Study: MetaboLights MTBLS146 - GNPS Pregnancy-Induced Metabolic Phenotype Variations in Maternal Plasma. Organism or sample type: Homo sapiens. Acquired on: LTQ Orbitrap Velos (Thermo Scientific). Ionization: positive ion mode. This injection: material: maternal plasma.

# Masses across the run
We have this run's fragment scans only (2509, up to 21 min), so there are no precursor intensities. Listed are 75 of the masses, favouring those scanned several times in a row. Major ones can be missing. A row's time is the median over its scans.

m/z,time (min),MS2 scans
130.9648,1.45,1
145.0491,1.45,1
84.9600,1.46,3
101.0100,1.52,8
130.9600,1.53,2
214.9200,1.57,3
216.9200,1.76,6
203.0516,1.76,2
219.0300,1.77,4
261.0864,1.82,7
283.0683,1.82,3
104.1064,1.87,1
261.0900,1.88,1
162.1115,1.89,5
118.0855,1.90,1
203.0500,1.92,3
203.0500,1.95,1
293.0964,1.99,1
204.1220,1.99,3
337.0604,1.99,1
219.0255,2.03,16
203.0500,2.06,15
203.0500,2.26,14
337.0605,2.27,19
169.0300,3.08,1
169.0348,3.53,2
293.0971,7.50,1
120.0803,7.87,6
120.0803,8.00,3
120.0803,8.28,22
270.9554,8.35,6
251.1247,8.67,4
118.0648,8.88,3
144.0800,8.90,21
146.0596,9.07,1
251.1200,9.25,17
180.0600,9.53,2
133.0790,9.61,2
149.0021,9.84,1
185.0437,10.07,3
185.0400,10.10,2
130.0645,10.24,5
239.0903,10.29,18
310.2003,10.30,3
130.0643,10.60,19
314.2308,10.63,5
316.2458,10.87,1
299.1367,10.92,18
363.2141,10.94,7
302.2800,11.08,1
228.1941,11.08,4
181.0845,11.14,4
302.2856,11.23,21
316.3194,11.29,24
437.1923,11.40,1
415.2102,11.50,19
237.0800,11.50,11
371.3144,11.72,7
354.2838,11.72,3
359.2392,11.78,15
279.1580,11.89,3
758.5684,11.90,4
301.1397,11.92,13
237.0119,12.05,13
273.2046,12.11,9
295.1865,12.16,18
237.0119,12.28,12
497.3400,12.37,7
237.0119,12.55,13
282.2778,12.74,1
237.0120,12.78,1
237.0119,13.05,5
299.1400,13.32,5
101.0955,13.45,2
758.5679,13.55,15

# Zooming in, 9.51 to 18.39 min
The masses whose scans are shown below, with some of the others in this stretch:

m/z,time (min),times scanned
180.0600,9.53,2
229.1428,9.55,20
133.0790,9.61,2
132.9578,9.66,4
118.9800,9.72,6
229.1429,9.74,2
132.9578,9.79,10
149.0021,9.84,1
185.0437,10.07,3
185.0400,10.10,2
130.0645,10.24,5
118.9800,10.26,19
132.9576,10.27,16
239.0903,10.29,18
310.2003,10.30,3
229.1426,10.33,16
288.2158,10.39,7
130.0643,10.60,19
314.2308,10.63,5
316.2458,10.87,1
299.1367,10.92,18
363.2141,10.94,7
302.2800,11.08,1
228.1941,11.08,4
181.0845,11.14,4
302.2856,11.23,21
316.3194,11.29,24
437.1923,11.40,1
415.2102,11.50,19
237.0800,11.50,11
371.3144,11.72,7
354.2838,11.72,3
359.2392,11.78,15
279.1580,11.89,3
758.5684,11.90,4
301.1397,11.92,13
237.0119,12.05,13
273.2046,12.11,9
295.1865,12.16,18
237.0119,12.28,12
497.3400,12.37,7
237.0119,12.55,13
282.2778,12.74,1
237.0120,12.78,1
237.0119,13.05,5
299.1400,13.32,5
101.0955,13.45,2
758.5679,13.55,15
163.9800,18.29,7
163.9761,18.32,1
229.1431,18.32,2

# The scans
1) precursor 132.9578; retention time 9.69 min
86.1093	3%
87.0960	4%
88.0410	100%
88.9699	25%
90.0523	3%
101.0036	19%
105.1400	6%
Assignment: Reads as inorganic or metal-containing ion. This scan alone may not settle the call. Estimated probability 0.70.

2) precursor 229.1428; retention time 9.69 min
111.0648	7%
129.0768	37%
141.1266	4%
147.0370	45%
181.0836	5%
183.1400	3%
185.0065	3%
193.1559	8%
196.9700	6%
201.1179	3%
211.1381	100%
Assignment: Best ion formula, uncertain: C12H21O4+. This scan alone may not settle the call. Much of the strong signal is not assigned to this ion.

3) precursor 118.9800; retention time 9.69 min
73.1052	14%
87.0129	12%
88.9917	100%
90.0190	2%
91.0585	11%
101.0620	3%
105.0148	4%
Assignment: Reads as inorganic or metal-containing ion. This scan alone may not settle the call. Estimated probability 0.78.

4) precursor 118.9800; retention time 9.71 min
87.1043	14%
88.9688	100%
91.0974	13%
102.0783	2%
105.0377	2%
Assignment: Reads as inorganic or metal-containing ion. This scan alone may not settle the call. Estimated probability 0.78.

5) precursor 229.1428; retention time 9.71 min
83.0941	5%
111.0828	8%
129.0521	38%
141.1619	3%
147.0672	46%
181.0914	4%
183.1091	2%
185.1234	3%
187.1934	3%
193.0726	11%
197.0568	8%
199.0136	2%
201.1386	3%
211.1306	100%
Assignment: Best ion formula, uncertain: C12H21O4+. This scan alone may not settle the call.

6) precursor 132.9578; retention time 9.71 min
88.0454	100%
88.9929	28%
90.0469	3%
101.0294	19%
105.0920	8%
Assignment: Reads as inorganic or metal-containing ion. This scan alone may not settle the call. Estimated probability 0.68.

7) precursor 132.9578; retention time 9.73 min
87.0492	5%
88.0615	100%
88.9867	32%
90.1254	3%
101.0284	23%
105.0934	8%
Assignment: Reads as inorganic or metal-containing ion. This scan alone may not settle the call. Estimated probability 0.73.

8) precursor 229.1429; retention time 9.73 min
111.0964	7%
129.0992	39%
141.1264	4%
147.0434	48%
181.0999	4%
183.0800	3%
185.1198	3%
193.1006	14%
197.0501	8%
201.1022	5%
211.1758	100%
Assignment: Best ion formula, uncertain: C12H21O4+. This scan alone may not settle the call. Much of the strong signal is not assigned to this ion.

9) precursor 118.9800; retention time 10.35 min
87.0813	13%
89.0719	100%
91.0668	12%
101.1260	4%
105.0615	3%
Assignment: Reads as inorganic or metal-containing ion. This scan alone may not settle the call. Estimated probability 0.78.

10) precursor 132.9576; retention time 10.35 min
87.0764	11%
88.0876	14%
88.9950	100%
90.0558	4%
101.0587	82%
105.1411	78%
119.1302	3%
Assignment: Reads as inorganic or metal-containing ion. This scan alone may not settle the call. Estimated probability 0.73.

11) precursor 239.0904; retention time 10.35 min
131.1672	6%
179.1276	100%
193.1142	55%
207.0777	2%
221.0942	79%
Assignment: Best ion formula, uncertain: C12H15O5+. This scan alone may not settle the call. Much of the strong signal is not assigned to this ion.

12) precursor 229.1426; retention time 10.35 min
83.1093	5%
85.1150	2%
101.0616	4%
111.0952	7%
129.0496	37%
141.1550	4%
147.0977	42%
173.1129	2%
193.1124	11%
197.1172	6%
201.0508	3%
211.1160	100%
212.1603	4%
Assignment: Best ion formula, uncertain: C12H21O4+. This scan alone may not settle the call. Much of the strong signal is not assigned to this ion.

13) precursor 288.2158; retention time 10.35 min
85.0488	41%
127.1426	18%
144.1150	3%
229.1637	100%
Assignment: Best ion formula, uncertain: C15H30NO4+. This scan alone may not settle the call. Much of the strong signal is not assigned to this ion.

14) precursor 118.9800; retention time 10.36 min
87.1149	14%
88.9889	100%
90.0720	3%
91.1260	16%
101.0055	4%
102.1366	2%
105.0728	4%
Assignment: Reads as inorganic or metal-containing ion. This scan alone may not settle the call. Estimated probability 0.78.

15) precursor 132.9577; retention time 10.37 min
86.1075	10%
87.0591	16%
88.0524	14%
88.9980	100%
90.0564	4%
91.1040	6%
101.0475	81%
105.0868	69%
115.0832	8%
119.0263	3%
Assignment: Reads as inorganic or metal-containing ion. This scan alone may not settle the call. Estimated probability 0.72.

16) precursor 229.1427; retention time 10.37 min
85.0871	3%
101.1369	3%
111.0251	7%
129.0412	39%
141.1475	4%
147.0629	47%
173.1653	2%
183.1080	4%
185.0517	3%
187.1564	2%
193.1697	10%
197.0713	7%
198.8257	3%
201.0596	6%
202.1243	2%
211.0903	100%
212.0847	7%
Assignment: The ion is C12H21O4+. This scan alone may not settle the call. Much of the strong signal is not assigned to this ion.

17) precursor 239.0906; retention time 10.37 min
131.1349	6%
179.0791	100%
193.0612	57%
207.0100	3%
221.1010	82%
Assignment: The ion is C12H15O5+. This scan alone may not settle the call. Much of the strong signal is not assigned to this ion.

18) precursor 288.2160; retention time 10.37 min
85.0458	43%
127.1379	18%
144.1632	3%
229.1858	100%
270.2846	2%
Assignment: The ion is C15H30NO4+. This scan alone may not settle the call. Much of the strong signal is not assigned to this ion.

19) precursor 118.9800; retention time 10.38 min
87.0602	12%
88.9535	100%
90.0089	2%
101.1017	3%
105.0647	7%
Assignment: Reads as inorganic or metal-containing ion. This scan alone may not settle the call. Estimated probability 0.78.

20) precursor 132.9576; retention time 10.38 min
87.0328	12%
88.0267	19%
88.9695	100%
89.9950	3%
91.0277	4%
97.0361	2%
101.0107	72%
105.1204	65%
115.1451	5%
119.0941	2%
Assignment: Reads as inorganic or metal-containing ion. This scan alone may not settle the call. Estimated probability 0.75.

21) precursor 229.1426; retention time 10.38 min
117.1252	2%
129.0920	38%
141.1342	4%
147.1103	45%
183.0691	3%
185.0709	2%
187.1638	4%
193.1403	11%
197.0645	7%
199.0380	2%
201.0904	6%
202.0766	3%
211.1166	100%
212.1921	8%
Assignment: Best ion formula, uncertain: C12H21O4+. This scan alone may not settle the call. Much of the strong signal is not assigned to this ion.

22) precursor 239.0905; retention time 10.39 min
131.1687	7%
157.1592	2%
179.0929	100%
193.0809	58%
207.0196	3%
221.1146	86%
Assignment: Best ion formula, uncertain: C12H15O5+. This scan alone may not settle the call. Much of the strong signal is not assigned to this ion.

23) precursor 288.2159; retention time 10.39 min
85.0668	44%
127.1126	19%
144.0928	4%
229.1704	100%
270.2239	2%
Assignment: Best ion formula, uncertain: C15H30NO4+. This scan alone may not settle the call. Much of the strong signal is not assigned to this ion.

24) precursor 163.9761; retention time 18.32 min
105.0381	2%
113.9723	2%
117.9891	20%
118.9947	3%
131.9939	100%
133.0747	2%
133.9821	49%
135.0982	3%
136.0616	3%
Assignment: Reads as inorganic or metal-containing ion. This scan alone may not settle the call. Estimated probability 0.75.

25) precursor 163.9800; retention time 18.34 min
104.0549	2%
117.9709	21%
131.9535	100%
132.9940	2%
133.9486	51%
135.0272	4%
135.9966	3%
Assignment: Reads as inorganic or metal-containing ion. This scan alone may not settle the call. Estimated probability 0.78.

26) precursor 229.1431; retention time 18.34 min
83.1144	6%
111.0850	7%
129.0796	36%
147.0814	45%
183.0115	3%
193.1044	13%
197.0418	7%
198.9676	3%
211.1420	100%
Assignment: Best ion formula, uncertain: C12H21O4+. Much of the strong signal is not assigned to this ion.

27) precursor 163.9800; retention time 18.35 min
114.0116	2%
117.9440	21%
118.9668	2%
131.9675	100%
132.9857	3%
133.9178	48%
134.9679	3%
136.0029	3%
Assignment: Reads as inorganic or metal-containing ion. Estimated probability 0.65.

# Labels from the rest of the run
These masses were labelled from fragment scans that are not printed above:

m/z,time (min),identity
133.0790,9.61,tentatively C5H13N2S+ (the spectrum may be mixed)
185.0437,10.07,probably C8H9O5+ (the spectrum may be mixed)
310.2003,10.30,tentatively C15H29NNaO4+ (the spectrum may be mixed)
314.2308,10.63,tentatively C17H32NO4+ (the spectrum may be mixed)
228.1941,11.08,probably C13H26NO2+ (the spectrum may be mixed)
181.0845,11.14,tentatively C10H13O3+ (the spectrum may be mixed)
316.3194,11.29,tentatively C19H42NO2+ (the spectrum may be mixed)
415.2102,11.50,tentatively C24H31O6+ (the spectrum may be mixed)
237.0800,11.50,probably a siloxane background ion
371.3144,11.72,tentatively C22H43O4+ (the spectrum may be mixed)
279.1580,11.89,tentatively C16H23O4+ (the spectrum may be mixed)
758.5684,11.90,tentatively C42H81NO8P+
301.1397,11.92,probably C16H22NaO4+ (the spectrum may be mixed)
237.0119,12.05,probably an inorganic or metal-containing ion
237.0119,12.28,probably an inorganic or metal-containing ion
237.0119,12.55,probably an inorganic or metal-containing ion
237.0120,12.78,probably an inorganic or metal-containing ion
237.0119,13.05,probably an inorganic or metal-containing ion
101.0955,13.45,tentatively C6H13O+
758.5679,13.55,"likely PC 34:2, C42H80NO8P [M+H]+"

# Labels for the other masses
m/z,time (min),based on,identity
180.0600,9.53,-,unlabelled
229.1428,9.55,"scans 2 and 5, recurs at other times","tentatively C12H21O4+ (the spectrum may be mixed) (perhaps background, or a peak's tail)"
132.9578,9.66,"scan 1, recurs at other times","probably an inorganic or metal-containing ion (perhaps background, or a peak's tail)"
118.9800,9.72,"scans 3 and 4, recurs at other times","probably an inorganic or metal-containing ion (perhaps background, or a peak's tail)"
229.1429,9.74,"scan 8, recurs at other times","tentatively C12H21O4+ (the spectrum may be mixed) (perhaps background, or a peak's tail)"
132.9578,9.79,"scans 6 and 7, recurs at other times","probably an inorganic or metal-containing ion (perhaps background, or a peak's tail)"
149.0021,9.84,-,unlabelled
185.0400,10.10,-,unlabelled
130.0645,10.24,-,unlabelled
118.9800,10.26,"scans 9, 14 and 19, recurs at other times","probably an inorganic or metal-containing ion (perhaps background, or a peak's tail)"
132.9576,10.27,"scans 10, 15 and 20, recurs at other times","probably an inorganic or metal-containing ion (perhaps background, or a peak's tail)"
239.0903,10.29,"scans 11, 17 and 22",tentatively C12H15O5+ (the spectrum may be mixed)
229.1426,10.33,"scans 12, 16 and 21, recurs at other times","tentatively C12H21O4+ (the spectrum may be mixed) (perhaps background, or a peak's tail)"
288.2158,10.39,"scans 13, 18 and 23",tentatively C15H30NO4+ (the spectrum may be mixed)
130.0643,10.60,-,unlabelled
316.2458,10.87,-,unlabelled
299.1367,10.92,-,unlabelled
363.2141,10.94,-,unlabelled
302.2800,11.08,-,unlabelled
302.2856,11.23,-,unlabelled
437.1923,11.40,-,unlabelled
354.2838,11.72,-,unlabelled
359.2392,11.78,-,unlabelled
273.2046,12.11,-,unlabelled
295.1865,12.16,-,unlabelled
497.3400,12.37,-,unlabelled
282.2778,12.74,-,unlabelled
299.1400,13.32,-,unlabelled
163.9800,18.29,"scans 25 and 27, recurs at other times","probably an inorganic or metal-containing ion (perhaps background, or a peak's tail)"
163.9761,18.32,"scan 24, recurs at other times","probably an inorganic or metal-containing ion (perhaps background, or a peak's tail)"
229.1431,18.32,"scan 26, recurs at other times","tentatively C12H21O4+ (the spectrum may be mixed) (perhaps background, or a peak's tail)"